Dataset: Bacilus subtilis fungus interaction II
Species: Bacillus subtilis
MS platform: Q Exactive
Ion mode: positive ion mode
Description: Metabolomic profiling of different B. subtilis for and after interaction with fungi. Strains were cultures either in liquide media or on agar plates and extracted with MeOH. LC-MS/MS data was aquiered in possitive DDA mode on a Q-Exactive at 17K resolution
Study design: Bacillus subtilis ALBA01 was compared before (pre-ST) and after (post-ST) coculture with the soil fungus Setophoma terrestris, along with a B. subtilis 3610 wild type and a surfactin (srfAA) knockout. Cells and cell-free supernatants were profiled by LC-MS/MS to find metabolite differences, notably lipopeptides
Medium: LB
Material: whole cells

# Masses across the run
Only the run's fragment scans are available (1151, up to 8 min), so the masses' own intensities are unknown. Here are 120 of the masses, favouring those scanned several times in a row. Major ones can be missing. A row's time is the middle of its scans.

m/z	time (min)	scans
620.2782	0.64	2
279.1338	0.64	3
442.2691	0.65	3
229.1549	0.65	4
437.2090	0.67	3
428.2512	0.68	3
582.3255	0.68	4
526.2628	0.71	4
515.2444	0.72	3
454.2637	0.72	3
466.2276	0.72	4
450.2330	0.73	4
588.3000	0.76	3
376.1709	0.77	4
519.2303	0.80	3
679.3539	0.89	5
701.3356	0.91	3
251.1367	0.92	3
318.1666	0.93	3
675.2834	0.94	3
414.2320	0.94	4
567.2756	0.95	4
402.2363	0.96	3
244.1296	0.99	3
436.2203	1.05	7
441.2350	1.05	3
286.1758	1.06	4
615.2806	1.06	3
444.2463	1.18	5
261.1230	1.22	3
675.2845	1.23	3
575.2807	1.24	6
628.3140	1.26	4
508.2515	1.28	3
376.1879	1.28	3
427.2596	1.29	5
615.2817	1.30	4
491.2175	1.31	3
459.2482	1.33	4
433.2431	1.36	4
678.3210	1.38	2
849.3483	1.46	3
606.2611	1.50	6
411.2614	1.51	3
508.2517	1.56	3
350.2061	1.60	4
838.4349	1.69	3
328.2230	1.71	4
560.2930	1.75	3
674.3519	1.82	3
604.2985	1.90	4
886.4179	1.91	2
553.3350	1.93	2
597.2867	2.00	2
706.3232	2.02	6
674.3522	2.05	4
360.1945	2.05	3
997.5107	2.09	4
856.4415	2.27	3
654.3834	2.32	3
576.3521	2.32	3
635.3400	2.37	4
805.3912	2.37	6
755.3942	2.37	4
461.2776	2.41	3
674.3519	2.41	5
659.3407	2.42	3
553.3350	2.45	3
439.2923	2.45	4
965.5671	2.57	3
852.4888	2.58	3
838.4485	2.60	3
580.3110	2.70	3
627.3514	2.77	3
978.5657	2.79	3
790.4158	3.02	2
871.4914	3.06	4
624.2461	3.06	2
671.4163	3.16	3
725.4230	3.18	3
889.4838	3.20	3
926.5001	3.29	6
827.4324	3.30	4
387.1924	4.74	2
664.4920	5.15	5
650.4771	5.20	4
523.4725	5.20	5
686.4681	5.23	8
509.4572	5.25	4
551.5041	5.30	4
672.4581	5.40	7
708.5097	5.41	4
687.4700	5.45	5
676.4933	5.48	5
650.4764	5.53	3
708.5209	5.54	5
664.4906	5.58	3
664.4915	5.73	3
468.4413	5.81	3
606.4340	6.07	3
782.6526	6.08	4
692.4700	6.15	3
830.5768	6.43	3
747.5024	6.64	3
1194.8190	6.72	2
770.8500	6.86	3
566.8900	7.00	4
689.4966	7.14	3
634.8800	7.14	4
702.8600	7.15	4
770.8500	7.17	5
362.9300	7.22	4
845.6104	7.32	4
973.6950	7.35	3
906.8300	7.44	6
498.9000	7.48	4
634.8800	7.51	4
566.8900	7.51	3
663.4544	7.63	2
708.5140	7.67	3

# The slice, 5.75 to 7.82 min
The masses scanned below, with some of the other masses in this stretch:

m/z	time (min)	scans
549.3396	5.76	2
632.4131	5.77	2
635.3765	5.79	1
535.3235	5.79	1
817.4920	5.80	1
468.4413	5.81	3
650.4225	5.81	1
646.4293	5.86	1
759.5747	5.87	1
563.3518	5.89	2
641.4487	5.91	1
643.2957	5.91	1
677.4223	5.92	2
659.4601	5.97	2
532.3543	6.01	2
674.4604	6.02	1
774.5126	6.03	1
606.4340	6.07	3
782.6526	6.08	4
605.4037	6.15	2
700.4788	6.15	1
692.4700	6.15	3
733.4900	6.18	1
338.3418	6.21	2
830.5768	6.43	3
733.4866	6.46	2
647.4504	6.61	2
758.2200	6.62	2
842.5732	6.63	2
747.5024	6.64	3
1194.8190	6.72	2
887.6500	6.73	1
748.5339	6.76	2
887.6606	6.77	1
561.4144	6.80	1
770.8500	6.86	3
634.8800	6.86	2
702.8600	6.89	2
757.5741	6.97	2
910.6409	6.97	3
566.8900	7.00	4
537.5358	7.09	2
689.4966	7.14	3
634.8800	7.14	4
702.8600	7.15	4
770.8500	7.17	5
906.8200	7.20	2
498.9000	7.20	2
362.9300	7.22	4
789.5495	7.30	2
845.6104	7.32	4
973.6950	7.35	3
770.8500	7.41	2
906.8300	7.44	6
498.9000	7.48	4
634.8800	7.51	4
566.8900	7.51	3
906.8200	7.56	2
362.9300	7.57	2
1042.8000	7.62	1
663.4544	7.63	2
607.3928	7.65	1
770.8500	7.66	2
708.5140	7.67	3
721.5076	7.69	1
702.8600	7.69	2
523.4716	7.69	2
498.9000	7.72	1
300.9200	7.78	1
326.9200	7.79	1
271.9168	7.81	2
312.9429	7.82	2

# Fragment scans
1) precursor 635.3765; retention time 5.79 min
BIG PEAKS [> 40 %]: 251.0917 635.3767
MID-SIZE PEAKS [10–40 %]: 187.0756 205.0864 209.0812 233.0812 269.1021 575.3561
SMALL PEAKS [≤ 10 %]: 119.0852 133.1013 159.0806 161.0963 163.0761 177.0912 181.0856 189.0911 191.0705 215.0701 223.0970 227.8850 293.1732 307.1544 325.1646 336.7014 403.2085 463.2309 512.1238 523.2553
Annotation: Ion formula probably C33H56NaO10+. A better scan would help confirm this. Estimated probability 0.69.
Peaks:
133.1013 C10H13+
159.0806 C11H11O+
161.0963 C11H13O+
177.0912 C11H13O2+
187.0756 C12H11O2+
189.0911 C12H13O2+
191.0705 C11H11O3+
205.0864 C12H13O3+
209.0812 C11H13O4+
215.0701 C13H11O3+
223.0970 C12H15O4+
233.0812 C13H13O4+
251.0917 C13H15O5+
269.1021 C13H17O6+
325.1646 C17H25O6+
463.2309 C23H36NaO8+
575.3561 C31H52NaO8+ (loss of C2H4O2)
635.3767 C33H56NaO10+ (precursor)

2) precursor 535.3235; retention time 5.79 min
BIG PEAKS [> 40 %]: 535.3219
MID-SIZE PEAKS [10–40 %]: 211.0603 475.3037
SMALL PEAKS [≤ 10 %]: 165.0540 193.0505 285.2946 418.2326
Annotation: Ion formula probably C28H48NaO8+. Estimated probability 0.68.
Peaks:
165.0540 C9H9O3+
193.0505 C10H9O4+
211.0603 C10H11O5+
418.2326 C22H35NaO6+•
475.3037 C26H44NaO6+ (loss of C2H4O2)
535.3219 C28H48NaO8+ (precursor)

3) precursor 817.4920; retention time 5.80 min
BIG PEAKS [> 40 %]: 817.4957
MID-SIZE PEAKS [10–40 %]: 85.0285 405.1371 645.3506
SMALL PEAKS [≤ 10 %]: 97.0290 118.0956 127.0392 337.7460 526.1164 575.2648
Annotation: By mass alone: 127.0392 C6H7O3+, 97.0290 C5H5O2+, 85.0285 C4H5O2+. No formula scored well. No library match.

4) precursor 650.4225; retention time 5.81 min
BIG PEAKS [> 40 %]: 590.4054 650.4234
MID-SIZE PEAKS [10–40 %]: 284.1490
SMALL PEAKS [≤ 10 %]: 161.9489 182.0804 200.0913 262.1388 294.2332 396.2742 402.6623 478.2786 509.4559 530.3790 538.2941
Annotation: Ion C34H61NNaO9+, likely [M+Na]+ of C34H61NO9; structure open. Estimated probability 0.80.
Peaks:
200.0913 C9H14NO4+
284.1490 C14H22NO5+
478.2786 C24H41NNaO7+
509.4559 C32H61O4+
650.4234 C34H61NNaO9+ (precursor)

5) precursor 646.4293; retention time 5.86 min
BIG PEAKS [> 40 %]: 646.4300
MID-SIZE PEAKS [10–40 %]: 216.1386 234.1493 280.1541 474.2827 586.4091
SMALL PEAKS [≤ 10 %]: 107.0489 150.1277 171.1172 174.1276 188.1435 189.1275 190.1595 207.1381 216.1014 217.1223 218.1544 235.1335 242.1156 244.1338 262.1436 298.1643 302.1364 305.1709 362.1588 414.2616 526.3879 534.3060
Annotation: Ion C35H61NNaO8+, likely [M+Na]+ of C35H61NO8; structure open. Estimated probability 0.76.
Peaks:
107.0489 C7H7O+
150.1277 C10H16N+
171.1172 C13H15+
174.1276 C12H16N+
188.1435 C13H18N+
189.1275 C13H17O+
190.1595 C13H20N+
207.1381 C13H19O2+
216.1014 C13H14NO2+
216.1386 C14H18NO+
217.1223 C14H17O2+
218.1544 C14H20NO+
234.1493 C14H20NO2+
235.1335 C14H19O3+
242.1156 C13H17NNaO2+
244.1338 C15H18NO2+
262.1436 C15H20NO3+
280.1541 C15H22NO4+
302.1364 C15H21NNaO4+
362.1588 C17H25NNaO6+
414.2616 C23H37NNaO4+
474.2827 C25H41NNaO6+
534.3060 C27H45NNaO8+
586.4091 C33H57NNaO6+ (loss of C2H4O2)
646.4300 C35H61NNaO8+ (precursor)

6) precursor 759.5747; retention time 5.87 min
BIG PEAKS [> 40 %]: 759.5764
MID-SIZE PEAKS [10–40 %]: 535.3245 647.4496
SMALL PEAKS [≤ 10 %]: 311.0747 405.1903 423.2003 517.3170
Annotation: Tentative formulas, best first: C44H80NaO8+, score 0.45; C46H79O8+, score 0.14. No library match.

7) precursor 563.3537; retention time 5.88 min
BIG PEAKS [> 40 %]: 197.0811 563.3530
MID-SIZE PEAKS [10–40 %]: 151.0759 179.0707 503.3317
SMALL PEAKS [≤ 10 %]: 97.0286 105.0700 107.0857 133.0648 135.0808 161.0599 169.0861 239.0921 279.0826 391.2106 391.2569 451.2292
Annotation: Mass differences fit C2H4O2 to 503.3317. By mass alone: 135.0808 C9H11O+. No formula scored well. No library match.

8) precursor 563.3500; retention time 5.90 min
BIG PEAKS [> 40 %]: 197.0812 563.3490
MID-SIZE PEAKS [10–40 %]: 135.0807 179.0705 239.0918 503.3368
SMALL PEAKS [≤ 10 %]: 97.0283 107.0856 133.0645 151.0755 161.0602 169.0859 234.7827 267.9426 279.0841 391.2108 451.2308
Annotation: Level 4: C32H51O6P | [M+H]+.
Peaks:
107.0856 C8H11+
133.0645 C9H9O+
135.0807 C9H11O+
151.0755 C9H11O2+
161.0602 C10H9O2+
169.0859 C9H13O3+
179.0705 C10H11O3+
563.3490 C32H52O6P+ (precursor)

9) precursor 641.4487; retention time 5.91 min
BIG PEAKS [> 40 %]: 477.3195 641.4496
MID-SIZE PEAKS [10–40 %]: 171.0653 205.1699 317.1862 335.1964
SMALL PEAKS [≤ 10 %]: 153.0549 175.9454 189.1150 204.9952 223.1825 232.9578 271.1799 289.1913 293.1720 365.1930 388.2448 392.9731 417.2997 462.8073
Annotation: Ion formula probably C36H62N2NaO6+. This ion alone may not settle the call. Estimated probability 0.61.
Peaks:
171.0653 C8H11O4+
205.1699 C13H21N2+
317.1862 C18H25N2O3+
365.1930 C18H30NaO6+
641.4496 C36H62N2NaO6+ (precursor)

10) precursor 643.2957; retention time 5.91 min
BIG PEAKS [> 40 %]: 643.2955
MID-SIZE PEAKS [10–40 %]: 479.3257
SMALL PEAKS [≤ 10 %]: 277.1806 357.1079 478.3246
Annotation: Ion formula probably C33H50NaO7P2+. This ion alone may not settle the call.

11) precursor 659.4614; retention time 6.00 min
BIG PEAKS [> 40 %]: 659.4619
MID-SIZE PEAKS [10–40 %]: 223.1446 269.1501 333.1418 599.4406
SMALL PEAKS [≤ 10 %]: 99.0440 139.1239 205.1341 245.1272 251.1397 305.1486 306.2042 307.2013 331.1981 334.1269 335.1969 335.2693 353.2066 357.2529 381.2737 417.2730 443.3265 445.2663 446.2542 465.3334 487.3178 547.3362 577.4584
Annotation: Ion formula probably C36H64N2NaO7+. Estimated probability 0.59.
Peaks:
99.0440 C5H7O2+
139.1239 C8H15N2+
205.1341 C12H17N2O+
223.1446 C12H19N2O2+
245.1272 C12H18N2NaO2+
269.1501 C13H21N2O4+
306.2042 C16H29NNaO3+
331.1981 C17H28N2NaO3+
333.1418 C15H22N2NaO5+
334.1269 C15H21NNaO6+
335.2693 C20H35N2O2+
417.2730 C22H38N2NaO4+
445.2663 C23H38N2NaO5+
446.2542 C23H37NNaO6+
547.3362 C28H48N2NaO7+
599.4406 C34H60N2NaO5+ (loss of C2H4O2)
659.4619 C36H64N2NaO7+ (precursor)

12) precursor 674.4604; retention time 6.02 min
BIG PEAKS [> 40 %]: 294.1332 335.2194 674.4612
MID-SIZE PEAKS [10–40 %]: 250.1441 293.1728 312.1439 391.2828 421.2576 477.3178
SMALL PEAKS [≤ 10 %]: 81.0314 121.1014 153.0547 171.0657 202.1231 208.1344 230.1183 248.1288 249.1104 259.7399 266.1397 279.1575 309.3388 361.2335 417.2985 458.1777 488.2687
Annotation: Ion formula probably C37H65NNaO8+. This ion alone may not settle the call. Estimated probability 0.56.
Peaks:
81.0314 C3H6NaO+
121.1014 C9H13+
153.0547 C8H9O3+
171.0657 C8H11O4+
202.1231 C13H16NO+
208.1344 C12H18NO2+
230.1183 C14H16NO2+
248.1288 C14H18NO3+
249.1104 C12H18NaO4+
250.1441 C14H20NO3+
266.1397 C14H20NO4+
279.1575 C14H24NaO4+
293.1728 C15H26NaO4+
335.2194 C18H32NaO4+
477.3178 C26H46NaO6+
674.4612 C37H65NNaO8+ (precursor)

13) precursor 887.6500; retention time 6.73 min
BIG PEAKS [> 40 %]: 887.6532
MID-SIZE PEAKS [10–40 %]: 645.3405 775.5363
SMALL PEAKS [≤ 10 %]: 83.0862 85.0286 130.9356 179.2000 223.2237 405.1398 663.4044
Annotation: By mass alone: 85.0286 C4H5O2+, 83.0862 C6H11+. No formula scored well. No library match.

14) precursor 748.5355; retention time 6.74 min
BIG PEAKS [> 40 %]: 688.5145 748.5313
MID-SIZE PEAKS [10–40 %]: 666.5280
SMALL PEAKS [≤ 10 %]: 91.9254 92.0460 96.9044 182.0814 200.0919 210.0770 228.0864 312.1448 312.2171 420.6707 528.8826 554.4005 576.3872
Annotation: Ion formula probably C41H75NNaO9+. Estimated probability 0.68.
Peaks:
182.0814 C9H12NO3+
200.0919 C9H14NO4+
210.0770 C10H12NO4+
228.0864 C10H14NO5+
312.1448 C15H22NO6+
312.2171 C17H30NO4+
554.4005 C29H57NNaO7+
576.3872 C31H55NNaO7+
688.5145 C39H71NNaO7+ (loss of C2H4O2)
748.5313 C41H75NNaO9+ (precursor)

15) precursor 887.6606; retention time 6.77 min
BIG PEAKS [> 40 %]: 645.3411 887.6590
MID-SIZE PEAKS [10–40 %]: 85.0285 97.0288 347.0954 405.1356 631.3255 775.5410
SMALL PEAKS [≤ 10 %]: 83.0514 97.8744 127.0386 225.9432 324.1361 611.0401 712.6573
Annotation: By mass alone: 97.0288 C5H5O2+, 85.0285 C4H5O2+. No formula scored well. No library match.

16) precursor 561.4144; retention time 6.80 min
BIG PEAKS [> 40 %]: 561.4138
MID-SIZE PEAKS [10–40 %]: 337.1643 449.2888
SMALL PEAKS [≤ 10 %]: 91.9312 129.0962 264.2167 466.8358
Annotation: Ion formula probably C32H58NaO6+. A better scan would help confirm this. Estimated probability 0.90.
Chance of each structure for C32H58O6 [M+Na]+:
0.20 trioctyl pent-3-ene-1,2,5-tricarboxylate, CCCCCCCCOC(=O)CC=CC(CC(=O)OCCCCCCCC)C(=O)OCCCCCCCC
0.80 not listed
Peaks:
337.1643 C16H26NaO6+
449.2888 C24H42NaO6+
561.4138 C32H58NaO6+ (precursor)

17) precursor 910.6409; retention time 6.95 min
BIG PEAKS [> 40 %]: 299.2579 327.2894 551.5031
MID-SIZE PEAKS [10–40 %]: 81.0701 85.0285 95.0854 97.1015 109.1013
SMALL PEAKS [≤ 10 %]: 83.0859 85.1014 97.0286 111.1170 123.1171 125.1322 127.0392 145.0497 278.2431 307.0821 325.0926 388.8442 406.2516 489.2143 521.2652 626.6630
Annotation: By mass alone: 109.1013 C8H13+, 97.1015 C7H13+, 97.0286 C5H5O2+, 95.0854 C7H11+, 85.0285 C4H5O2+, 83.0859 C6H11+, 81.0701 C6H9+. No formula scored well. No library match.

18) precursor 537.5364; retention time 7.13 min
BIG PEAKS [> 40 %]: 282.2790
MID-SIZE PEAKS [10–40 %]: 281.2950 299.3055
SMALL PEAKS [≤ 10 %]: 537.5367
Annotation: Likely N-[2-(hexadecanoylamino)ethyl]hexadecanamide, CCCCCCCCCCCCCCCC(=O)NCCNC(=O)CCCCCCCCCCCCCCC or a close isomer (C34H68N2O2, [M+H]+). Estimated probability 0.73. Likely class: Fatty Acyls.
Peaks:
281.2950 C18H37N2+
282.2790 C18H36NO+
299.3055 C18H39N2O+
537.5367 C34H69N2O2+ (precursor)

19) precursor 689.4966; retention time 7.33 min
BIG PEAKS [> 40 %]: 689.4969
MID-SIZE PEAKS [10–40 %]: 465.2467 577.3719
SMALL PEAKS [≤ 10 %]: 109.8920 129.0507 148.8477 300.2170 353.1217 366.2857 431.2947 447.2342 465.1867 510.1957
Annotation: Ion formula probably C39H70NaO8+.
Peaks:
353.1217 C15H22NaO8+
447.2342 C23H36NaO7+
465.2467 C23H38NaO8+
577.3719 C31H54NaO8+
689.4969 C39H70NaO8+ (precursor)

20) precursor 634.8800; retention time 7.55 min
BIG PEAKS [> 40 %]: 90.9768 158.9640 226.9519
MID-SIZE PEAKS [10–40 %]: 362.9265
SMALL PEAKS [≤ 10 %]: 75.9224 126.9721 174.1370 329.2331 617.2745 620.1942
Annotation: Reads as salt cluster ion. Estimated probability 0.80.

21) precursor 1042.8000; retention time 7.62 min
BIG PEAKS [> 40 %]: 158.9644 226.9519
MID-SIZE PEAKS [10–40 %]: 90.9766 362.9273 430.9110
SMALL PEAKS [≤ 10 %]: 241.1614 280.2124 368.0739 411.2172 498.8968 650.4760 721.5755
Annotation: Reads as salt cluster ion. Estimated probability 0.90.

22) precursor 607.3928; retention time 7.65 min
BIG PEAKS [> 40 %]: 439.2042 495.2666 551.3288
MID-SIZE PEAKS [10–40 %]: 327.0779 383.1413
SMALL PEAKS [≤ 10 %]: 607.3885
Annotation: Ion C38H56O4P+, likely [M+H]+ of C38H55O4P; structure open. Estimated probability 0.87. Likely class: Organic phosphoric acids and derivatives.
Chance of each structure for C38H55O4P [M+H]+:
0.16 CC(C)(C)c1ccc(OP(=O)(Oc2ccc(C(C)(C)C)cc2C(C)(C)C)Oc2ccc(C(C)(C)C)cc2C(C)(C)C)cc1 (in silico)
0.04 (2-tert-butylphenyl) bis(2,4-ditert-butylphenyl) phosphate, CC(C)(C)c1ccc(OP(=O)(Oc2ccccc2C(C)(C)C)Oc2ccc(C(C)(C)C)cc2C(C)(C)C)c(C(C)(C)C)c1
0.80 not listed
Peaks:
327.0779 C18H16O4P+
383.1413 C22H24O4P+
439.2042 C26H32O4P+
495.2666 C30H40O4P+
551.3288 C34H48O4P+ (loss of C4H8)
607.3885 C38H56O4P+ (precursor)

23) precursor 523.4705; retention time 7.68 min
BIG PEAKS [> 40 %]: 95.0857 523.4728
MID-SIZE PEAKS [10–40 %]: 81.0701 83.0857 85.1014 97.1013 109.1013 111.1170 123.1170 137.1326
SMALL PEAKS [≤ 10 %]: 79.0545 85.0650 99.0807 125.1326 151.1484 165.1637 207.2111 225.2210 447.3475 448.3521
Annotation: Ion formula probably C33H63O4+. Estimated probability 0.66.
Peaks:
81.0701 C6H9+
83.0857 C6H11+
85.1014 C6H13+
95.0857 C7H11+
97.1013 C7H13+
109.1013 C8H13+
111.1170 C8H15+
123.1170 C9H15+
125.1326 C9H17+
137.1326 C10H17+
151.1484 C11H19+
207.2111 C15H27+
225.2210 C15H29O+
523.4728 C33H63O4+ (precursor)

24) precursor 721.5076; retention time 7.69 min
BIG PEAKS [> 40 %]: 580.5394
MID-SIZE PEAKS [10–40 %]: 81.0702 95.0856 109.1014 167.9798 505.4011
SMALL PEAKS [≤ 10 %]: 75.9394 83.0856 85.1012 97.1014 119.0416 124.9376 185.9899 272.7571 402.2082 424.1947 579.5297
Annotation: By mass alone: 109.1014 C8H13+, 97.1014 C7H13+, 95.0856 C7H11+, 83.0856 C6H11+, 81.0702 C6H9+. No formula scored well. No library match.

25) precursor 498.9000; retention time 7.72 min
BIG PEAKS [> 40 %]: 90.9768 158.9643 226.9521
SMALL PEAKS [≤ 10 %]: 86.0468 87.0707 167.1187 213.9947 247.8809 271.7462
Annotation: Reads as salt cluster ion. Estimated probability 0.96.

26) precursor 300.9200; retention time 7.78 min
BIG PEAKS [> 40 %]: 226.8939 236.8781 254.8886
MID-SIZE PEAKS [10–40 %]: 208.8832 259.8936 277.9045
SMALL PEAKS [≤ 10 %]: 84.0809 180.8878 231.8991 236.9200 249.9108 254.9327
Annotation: Reads as inorganic or metal-containing ion. Estimated probability 0.80.

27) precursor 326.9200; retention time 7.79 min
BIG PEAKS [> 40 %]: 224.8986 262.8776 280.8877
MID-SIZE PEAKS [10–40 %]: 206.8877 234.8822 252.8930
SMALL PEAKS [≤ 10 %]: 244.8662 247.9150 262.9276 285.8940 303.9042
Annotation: Reads as inorganic or metal-containing ion. Estimated probability 0.80.

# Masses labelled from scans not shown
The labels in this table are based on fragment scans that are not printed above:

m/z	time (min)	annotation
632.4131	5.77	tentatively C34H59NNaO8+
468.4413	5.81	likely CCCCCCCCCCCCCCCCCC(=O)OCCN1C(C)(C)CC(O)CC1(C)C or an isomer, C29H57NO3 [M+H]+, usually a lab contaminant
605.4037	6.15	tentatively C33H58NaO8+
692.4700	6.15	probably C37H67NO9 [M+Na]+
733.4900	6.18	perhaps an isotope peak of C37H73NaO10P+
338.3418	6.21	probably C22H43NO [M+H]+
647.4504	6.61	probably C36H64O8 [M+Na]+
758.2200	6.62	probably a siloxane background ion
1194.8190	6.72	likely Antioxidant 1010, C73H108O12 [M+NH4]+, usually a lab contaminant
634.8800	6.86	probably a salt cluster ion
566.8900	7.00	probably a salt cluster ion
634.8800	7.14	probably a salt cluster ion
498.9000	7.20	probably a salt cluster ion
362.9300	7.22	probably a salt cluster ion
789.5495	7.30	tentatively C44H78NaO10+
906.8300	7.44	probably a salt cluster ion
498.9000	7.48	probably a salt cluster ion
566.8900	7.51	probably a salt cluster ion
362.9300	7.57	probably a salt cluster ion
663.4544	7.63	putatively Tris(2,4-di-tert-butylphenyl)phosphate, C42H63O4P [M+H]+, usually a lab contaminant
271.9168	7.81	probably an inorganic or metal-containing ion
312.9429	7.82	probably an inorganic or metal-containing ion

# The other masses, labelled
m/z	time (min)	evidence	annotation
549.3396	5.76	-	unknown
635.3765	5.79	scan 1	tentatively C33H56NaO10+
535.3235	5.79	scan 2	tentatively C28H48NaO8+
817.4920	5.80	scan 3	unknown
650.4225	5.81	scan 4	probably C34H61NO9 [M+Na]+
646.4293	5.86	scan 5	probably C35H61NO8 [M+Na]+
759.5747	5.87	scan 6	unknown
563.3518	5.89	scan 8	probably C32H51O6P [M+H]+
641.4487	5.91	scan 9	tentatively C36H62N2NaO6+
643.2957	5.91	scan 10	tentatively C33H50NaO7P2+
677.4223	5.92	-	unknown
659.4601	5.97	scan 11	tentatively C36H64N2NaO7+
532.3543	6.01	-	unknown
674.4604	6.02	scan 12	tentatively C37H65NNaO8+
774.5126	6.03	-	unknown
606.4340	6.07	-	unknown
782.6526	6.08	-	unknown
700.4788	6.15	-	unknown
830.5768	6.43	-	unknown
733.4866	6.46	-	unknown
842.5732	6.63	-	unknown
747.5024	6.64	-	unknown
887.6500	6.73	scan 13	unknown
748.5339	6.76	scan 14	tentatively C41H75NNaO9+
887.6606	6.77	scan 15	unknown
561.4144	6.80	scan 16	tentatively C32H58NaO6+
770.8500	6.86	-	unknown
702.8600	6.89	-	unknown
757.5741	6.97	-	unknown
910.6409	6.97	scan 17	unknown
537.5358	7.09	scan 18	likely N-[2-(hexadecanoylamino)ethyl]hexadecanamide or an isomer, C34H68N2O2 [M+H]+, usually a lab contaminant
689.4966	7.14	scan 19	tentatively C39H70NaO8+
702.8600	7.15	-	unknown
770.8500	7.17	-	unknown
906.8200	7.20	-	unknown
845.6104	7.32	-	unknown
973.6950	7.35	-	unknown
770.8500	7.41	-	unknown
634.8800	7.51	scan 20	probably a salt cluster ion
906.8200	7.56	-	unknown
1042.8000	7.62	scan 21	probably a salt cluster ion
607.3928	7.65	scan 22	probably C38H55O4P [M+H]+
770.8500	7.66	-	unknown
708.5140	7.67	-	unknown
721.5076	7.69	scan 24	unknown
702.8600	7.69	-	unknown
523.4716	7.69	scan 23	tentatively C33H63O4+
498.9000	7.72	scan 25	probably a salt cluster ion
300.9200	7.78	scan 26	probably an inorganic or metal-containing ion
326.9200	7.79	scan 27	probably an inorganic or metal-containing ion